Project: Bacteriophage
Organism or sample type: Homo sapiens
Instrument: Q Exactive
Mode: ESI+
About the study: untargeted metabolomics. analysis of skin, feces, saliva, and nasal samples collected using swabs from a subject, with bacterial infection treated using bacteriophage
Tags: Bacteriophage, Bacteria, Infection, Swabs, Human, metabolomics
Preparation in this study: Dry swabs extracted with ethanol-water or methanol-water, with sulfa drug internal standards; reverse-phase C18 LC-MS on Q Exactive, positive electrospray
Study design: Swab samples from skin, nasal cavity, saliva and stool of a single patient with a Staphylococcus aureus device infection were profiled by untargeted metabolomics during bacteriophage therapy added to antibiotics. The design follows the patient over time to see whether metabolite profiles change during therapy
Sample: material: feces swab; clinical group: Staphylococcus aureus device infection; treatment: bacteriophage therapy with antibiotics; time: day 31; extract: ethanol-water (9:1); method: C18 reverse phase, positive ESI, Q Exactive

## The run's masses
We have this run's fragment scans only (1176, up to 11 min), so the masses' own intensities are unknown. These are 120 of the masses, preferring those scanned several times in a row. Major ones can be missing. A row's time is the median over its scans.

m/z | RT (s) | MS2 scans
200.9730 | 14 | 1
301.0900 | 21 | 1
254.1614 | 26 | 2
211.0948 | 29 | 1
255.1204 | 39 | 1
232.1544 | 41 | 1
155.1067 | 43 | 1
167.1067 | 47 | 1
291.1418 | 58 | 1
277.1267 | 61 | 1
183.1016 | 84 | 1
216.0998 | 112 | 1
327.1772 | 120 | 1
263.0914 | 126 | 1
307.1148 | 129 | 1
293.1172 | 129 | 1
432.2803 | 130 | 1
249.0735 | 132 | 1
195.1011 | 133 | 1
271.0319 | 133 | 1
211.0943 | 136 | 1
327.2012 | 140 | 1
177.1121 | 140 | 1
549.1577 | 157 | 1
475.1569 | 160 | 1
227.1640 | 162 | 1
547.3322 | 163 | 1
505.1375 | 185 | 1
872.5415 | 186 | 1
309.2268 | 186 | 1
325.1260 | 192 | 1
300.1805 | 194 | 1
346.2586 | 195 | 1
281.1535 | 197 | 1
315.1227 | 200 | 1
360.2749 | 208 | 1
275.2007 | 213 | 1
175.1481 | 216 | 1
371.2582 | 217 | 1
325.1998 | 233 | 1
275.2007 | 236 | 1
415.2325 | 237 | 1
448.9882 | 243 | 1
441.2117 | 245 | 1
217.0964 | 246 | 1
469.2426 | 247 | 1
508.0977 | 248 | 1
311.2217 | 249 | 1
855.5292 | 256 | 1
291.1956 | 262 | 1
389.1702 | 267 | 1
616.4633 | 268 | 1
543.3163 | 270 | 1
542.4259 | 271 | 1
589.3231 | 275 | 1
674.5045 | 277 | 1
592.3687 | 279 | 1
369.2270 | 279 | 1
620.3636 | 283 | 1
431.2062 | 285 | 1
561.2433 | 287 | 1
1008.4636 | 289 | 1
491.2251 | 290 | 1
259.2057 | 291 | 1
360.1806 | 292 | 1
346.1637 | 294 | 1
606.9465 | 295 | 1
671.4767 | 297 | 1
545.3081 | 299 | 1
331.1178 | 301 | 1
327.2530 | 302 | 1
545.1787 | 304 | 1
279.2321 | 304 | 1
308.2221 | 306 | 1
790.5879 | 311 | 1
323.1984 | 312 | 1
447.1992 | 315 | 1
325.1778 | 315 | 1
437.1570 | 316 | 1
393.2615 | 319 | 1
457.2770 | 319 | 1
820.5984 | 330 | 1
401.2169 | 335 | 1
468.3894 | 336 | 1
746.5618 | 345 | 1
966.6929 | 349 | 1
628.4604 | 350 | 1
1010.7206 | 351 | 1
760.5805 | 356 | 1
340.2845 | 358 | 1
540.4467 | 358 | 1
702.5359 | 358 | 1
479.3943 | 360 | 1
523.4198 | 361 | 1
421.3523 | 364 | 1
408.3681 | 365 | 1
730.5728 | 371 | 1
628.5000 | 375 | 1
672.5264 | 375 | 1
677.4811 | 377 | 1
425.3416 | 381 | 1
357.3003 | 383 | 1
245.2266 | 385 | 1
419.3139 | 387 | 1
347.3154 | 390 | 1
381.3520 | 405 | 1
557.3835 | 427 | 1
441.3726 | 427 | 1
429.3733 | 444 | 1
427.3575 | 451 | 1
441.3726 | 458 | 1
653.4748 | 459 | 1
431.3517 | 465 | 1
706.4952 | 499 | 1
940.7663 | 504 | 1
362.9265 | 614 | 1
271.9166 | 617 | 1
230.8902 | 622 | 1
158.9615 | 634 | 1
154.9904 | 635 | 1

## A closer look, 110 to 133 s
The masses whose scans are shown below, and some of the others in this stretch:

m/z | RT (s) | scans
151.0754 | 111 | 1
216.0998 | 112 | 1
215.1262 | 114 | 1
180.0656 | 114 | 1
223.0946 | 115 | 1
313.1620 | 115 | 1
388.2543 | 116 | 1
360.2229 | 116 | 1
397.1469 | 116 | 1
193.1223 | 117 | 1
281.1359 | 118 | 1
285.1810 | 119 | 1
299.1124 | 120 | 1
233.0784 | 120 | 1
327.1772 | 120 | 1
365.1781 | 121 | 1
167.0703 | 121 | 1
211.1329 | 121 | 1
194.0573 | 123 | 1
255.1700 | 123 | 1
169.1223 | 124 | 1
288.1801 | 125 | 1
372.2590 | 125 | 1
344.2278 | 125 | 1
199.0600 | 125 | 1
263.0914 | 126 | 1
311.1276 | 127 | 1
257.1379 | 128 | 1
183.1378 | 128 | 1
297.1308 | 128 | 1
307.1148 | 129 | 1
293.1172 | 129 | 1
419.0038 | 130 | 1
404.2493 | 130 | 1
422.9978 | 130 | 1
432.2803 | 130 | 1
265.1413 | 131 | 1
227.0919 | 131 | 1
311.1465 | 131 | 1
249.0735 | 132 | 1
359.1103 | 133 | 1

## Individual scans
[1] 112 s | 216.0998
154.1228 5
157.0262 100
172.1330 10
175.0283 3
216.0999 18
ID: Ion formula C11H15NNaO2+; adduct and structure open. Another ion of the same compound would help confirm this. Estimated probability 0.98.
Annotated peaks:
m/z 157.0262 C8H6NaO2+ (C3H9N lost)
m/z 216.0999 precursor

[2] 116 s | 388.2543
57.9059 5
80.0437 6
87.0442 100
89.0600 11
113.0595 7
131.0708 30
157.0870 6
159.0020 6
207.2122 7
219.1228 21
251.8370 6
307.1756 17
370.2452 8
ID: Tentatively Octaethylene glycol, OCCOCCOCCOCCOCCOCCOCCOCCO (C16H34O9, [M+NH4]+). Estimated probability 0.64. Class: Organooxygen compounds.
Candidates for C16H34O9 [M+NH4]+, with the chance of each:
64% Octaethylene glycol, OCCOCCOCCOCCOCCOCCOCCOCCO
36% other
Annotated peaks:
m/z 87.0442 C4H7O2+
m/z 89.0600 C4H9O2+
m/z 113.0595 C6H9O2+
m/z 131.0708 C6H11O3+
m/z 157.0870 C8H13O3+
m/z 307.1756 C14H27O7+

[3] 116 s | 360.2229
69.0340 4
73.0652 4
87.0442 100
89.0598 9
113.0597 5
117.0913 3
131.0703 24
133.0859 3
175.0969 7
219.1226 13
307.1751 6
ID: Ion formula probably C14H34NO9+. Another ion of the same compound would help confirm this. Estimated probability 0.89.
Annotated peaks:
m/z 73.0652 C4H9O+
m/z 87.0442 C4H7O2+
m/z 89.0598 C4H9O2+
m/z 113.0597 C6H9O2+
m/z 131.0703 C6H11O3+
m/z 175.0969 C8H15O4+
m/z 307.1751 C14H27O7+ (2 H2O + NH3 lost)

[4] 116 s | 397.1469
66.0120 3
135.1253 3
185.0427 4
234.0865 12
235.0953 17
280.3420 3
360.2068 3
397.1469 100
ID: Ion formula C17H26NaO9+; adduct and structure open.

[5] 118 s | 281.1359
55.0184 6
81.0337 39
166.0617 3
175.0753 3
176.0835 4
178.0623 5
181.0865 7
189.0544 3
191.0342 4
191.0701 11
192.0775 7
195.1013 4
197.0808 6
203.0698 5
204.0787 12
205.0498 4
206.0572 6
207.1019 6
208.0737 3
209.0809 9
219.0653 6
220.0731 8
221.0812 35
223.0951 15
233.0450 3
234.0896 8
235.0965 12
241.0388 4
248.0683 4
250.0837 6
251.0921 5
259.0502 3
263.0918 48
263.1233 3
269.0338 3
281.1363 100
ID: Fragments with one fitting formula: 81.0337 C5H5O+, 55.0184 C3H3O+.

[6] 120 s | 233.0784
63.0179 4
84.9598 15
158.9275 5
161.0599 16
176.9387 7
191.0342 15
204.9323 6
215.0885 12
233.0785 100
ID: Ion formula probably C11H14NaO4+. A better scan would help confirm this.

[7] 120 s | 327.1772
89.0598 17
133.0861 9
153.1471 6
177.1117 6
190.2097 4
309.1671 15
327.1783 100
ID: Ion formula probably C15H28NaO6+. A better scan would help confirm this. Estimated probability 0.70.
Annotated peaks:
m/z 89.0598 C4H9O2+
m/z 133.0861 C6H13O3+
m/z 177.1117 C8H17O4+
m/z 309.1671 C15H26NaO5+ (H2O lost)
m/z 327.1783 precursor

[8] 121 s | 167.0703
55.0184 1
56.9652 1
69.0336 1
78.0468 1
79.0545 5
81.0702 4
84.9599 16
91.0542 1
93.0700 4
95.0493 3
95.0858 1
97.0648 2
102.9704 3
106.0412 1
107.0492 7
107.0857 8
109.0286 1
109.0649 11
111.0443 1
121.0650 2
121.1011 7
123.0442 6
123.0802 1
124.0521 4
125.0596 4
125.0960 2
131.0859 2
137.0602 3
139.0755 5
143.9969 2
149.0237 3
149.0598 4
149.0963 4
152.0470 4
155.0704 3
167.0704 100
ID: Ion formula C9H11O3+; adduct and structure open. May be an in-source fragment. Estimated probability 1.00.
Annotated peaks:
m/z 55.0184 C3H3O+
m/z 69.0336 C4H5O+ (C5H6O2 lost)
m/z 79.0545 C6H7+ (C3H4O3 lost)
m/z 81.0702 C6H9+ (C3H2O3 lost)
m/z 91.0542 C7H7+ (C2H4O3 lost)
m/z 93.0700 C7H9+ (C2H2O3 lost)
m/z 95.0493 C6H7O+ (C3H4O2 lost)
m/z 95.0858 C7H11+ (C2O3 lost)
m/z 97.0648 C6H9O+ (C3H2O2 lost)
m/z 107.0492 C7H7O+ (C2H4O2 lost)
m/z 109.0286 C6H5O2+ (C3H6O lost)
m/z 109.0649 C7H9O+ (C2H2O2 lost)
m/z 111.0443 C6H7O2+ (C3H4O lost)
m/z 121.0650 C8H9O+ (CH2O2 lost)
m/z 123.0442 C7H7O2+ (C2H4O lost)
m/z 123.0802 C8H11O+ (CO2 lost)
m/z 124.0521 C7H8O2+•
m/z 125.0596 C7H9O2+ (C2H2O lost)
m/z 137.0602 C8H9O2+ (CH2O lost)
m/z 139.0755 C8H11O2+ (CO lost)
m/z 149.0598 C9H9O2+ (H2O lost)
m/z 152.0470 C8H8O3+•
m/z 167.0704 precursor

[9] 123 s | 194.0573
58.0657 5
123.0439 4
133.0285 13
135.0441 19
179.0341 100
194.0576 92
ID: Probably not a sample metabolite as such: calcium adduct ion, CaC4H14N2O4+. Estimated probability 0.63.

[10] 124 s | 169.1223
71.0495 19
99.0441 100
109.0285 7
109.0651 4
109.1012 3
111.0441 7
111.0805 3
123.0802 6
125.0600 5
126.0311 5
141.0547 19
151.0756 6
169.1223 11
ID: Likely formula C10H16O2 ([M+H]+, ion C10H17O2+). Estimated probability 0.86.
Annotated peaks:
m/z 71.0495 C4H7O+ (C6H10O lost)
m/z 99.0441 C5H7O2+ (C5H10 lost)
m/z 109.0651 C7H9O+ (C3H8O lost)
m/z 111.0441 C6H7O2+ (C4H10 lost)
m/z 123.0802 C8H11O+ (C2H6O lost)
m/z 125.0600 C7H9O2+ (C3H8 lost)
m/z 169.1223 precursor

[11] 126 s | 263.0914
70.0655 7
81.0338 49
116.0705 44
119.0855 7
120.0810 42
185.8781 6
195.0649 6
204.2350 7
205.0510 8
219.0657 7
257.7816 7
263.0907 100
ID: Fragments with one fitting formula: 120.0810 C8H10N+, 119.0855 C9H11+, 116.0705 C5H10NO2+, 81.0338 C5H5O+, 70.0655 C4H8N+. Commonly read as 120.0810 (phenylalanine immonium), though other structures fit.

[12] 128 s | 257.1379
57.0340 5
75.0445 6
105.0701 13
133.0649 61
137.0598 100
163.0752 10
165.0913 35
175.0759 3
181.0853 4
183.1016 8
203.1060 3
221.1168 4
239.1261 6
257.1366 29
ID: Tentatively 2-[4-(3-Hydroxypropyl)-2-methoxyphenoxy]-1,3-propanediol, COc1cc(CCCO)ccc1OC(CO)CO (C13H20O5, [M+H]+). Estimated probability 0.65. Class: Phenol ethers.
Candidates for C13H20O5 [M+H]+, with the chance of each:
65% 2-[4-(3-Hydroxypropyl)-2-methoxyphenoxy]-1,3-propanediol, COc1cc(CCCO)ccc1OC(CO)CO
35% other
Annotated peaks:
m/z 57.0340 C3H5O+
m/z 75.0445 C3H7O2+
m/z 105.0701 C8H9+
m/z 133.0649 C9H9O+
m/z 137.0598 C8H9O2+
m/z 163.0752 C10H11O2+
m/z 165.0913 C10H13O2+ (C3H8O3 lost)
m/z 181.0853 C10H13O3+ (C3H8O2 lost)
m/z 183.1016 C10H15O3+ (C3H6O2 lost)
m/z 221.1168 C13H17O3+ (2 H2O lost)
m/z 257.1366 precursor

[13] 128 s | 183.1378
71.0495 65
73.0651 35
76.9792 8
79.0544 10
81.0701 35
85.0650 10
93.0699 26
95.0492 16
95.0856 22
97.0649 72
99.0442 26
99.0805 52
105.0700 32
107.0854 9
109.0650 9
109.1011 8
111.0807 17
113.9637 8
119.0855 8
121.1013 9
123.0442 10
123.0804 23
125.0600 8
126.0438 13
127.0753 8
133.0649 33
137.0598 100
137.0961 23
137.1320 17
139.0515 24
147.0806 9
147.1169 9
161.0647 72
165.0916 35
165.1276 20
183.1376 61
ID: Likely formula C11H18O2 ([M+H]+, ion C11H19O2+). Estimated probability 0.81.
Annotated peaks:
m/z 71.0495 C4H7O+
m/z 73.0651 C4H9O+
m/z 79.0544 C6H7+
m/z 81.0701 C6H9+
m/z 85.0650 C5H9O+ (C6H10O lost)
m/z 93.0699 C7H9+ (C4H10O2 lost)
m/z 95.0492 C6H7O+ (C5H12O lost)
m/z 95.0856 C7H11+ (C4H8O2 lost)
m/z 97.0649 C6H9O+ (C5H10O lost)
m/z 99.0442 C5H7O2+ (C6H12 lost)
m/z 99.0805 C6H11O+ (C5H8O lost)
m/z 105.0700 C8H9+
m/z 107.0854 C8H11+ (C3H8O2 lost)
m/z 109.0650 C7H9O+ (C4H10O lost)
m/z 109.1011 C8H13+ (C3H6O2 lost)
m/z 111.0807 C7H11O+ (C4H8O lost)
m/z 119.0855 C9H11+
m/z 121.1013 C9H13+ (C2H6O2 lost)
m/z 123.0804 C8H11O+ (C3H8O lost)
m/z 125.0600 C7H9O2+ (C4H10 lost)
m/z 127.0753 C7H11O2+ (C4H8 lost)
m/z 137.0961 C9H13O+ (C2H6O lost)
m/z 137.1320 C10H17+ (CH2O2 lost)
m/z 147.1169 C11H15+ (2 H2O lost)
m/z 165.1276 C11H17O+ (H2O lost)
m/z 183.1376 precursor

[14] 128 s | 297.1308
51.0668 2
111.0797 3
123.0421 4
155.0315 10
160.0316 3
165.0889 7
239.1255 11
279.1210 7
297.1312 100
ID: Likely formula C13H22O6 ([M+Na]+, ion C13H22NaO6+). Estimated probability 0.76.
Annotated peaks:
m/z 111.0797 C7H11O+
m/z 123.0421 C5H8NaO2+
m/z 155.0315 C5H8NaO4+
m/z 165.0889 C8H14NaO2+
m/z 239.1255 C11H20NaO4+ (C2H2O2 lost)
m/z 279.1210 C13H20NaO5+ (H2O lost)
m/z 297.1312 precursor

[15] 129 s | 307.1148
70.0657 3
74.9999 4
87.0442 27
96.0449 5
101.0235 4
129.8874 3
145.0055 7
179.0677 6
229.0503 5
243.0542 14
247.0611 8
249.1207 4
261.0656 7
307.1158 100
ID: Fragments with one fitting formula: 101.0235 C4H5O3+, 96.0449 C5H6NO+, 87.0442 C4H7O2+, 70.0657 C4H8N+.

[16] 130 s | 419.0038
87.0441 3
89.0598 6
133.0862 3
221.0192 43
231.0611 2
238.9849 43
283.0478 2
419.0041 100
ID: Likely formula C12H19Cl3O8 ([M+Na]+, ion C12H19Cl3NaO8+). Estimated probability 0.89.
Candidates for C12H19Cl3O8 [M+Na]+, with the chance of each:
17% OCC1OC(CCl)(OC2OC(CCl)C(Cl)C(O)C2O)C(O)C1O
14% OCC1(OC2OC(CCl)C(Cl)C(O)C2O)OC(CCl)C(O)C1O
11% Sucralose, OCC1OC(OC2(CCl)OC(CCl)C(O)C2O)C(O)C(O)C1Cl
7% OC1C(CCl)OC(OC2(CCl)OC(CCl)C(O)C2O)C(O)C1O
3% CC1(OC2OC(CO)C(Cl)C(O)C2O)OC(C(Cl)Cl)C(O)C1O
48% other
Annotated peaks:
m/z 87.0441 C4H7O2+
m/z 89.0598 C4H9O2+
m/z 133.0862 C6H13O3+
m/z 221.0192 C6H11ClNaO5+
m/z 238.9849 C6H10Cl2NaO4+
m/z 283.0478 C9H18Cl2NaO4+
m/z 419.0041 precursor

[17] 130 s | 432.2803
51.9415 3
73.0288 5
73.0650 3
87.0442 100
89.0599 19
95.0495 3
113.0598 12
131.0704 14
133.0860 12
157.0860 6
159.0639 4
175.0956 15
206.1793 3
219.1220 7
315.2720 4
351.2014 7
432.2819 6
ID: Likely Nonaethylene glycol, OCCOCCOCCOCCOCCOCCOCCOCCOCCO (C18H38O10, [M+NH4]+). Estimated probability 0.78.
Candidates for C18H38O10 [M+NH4]+, with the chance of each:
78% Nonaethylene glycol, OCCOCCOCCOCCOCCOCCOCCOCCOCCO
22% other
Annotated peaks:
m/z 73.0288 C3H5O2+
m/z 87.0442 C4H7O2+
m/z 89.0599 C4H9O2+ (*CCOCCO)
m/z 113.0598 C6H9O2+
m/z 131.0704 C6H11O3+
m/z 133.0860 C6H13O3+ (*CCOCCOCCO)
m/z 157.0860 C8H13O3+
m/z 175.0956 C8H15O4+
m/z 219.1220 C10H19O5+
m/z 351.2014 C16H31O8+
m/z 432.2819 precursor

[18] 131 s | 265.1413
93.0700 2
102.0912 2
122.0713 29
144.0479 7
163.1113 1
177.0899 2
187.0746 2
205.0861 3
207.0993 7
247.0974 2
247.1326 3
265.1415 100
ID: Ion formula probably C13H22NaO4+. A better scan would help confirm this.

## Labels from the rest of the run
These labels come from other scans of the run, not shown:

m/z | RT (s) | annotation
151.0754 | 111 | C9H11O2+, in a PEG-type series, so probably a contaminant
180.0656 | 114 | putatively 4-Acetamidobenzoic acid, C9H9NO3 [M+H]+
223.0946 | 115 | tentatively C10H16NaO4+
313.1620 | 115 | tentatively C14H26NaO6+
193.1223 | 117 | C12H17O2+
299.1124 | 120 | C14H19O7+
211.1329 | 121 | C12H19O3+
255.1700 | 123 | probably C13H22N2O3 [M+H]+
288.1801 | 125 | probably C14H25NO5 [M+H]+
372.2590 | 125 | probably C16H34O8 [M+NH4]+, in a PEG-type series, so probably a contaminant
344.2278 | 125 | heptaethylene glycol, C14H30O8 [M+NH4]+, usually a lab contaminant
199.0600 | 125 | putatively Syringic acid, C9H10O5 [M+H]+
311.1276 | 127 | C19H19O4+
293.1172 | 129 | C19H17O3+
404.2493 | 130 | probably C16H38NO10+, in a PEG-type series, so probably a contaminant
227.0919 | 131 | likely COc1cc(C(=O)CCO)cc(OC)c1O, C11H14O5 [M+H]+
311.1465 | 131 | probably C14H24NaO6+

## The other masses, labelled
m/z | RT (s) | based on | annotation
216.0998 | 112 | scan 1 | probably C11H15NNaO2+
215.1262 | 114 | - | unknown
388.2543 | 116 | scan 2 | tentatively Octaethylene glycol, C16H34O9 [M+NH4]+, usually a lab contaminant
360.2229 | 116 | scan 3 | tentatively C14H34NO9+, in a PEG-type series, so probably a contaminant
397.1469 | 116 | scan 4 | probably C17H26NaO9+
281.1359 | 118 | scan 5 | unknown
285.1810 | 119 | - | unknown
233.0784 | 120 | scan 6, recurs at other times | tentatively C11H14NaO4+ (perhaps background, or a peak's tail)
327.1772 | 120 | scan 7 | tentatively C15H28NaO6+, in a PEG-type series, so probably a contaminant
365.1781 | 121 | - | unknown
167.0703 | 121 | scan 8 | C9H11O3+
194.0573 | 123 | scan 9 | probably a calcium adduct ion
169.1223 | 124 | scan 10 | probably C10H16O2 [M+H]+
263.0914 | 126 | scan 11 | unknown
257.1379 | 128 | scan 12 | tentatively 2-[4-(3-Hydroxypropyl)-2-methoxyphenoxy]-1,3-propanediol, C13H20O5 [M+H]+
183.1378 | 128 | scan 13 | probably C11H18O2 [M+H]+
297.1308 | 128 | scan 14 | probably C13H22O6 [M+Na]+
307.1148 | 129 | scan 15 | unknown
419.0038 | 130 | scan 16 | probably C12H19Cl3O8 [M+Na]+
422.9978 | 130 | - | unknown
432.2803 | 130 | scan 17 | likely Nonaethylene glycol, C18H38O10 [M+NH4]+, usually a lab contaminant
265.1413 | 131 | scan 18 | tentatively C13H22NaO4+
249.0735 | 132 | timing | probably [M+Na]+ of the molecule that gives 227.0919 (likely COc1cc(C(=O)CCO)cc(OC)c1O)
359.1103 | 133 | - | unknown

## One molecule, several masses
- At 131 s, 2 masses probably come from one molecule, likely COc1cc(C(=O)CCO)cc(OC)c1O (C11H14O5): 227.0919 [M+H]+ and 249.0735 [M+Na]+.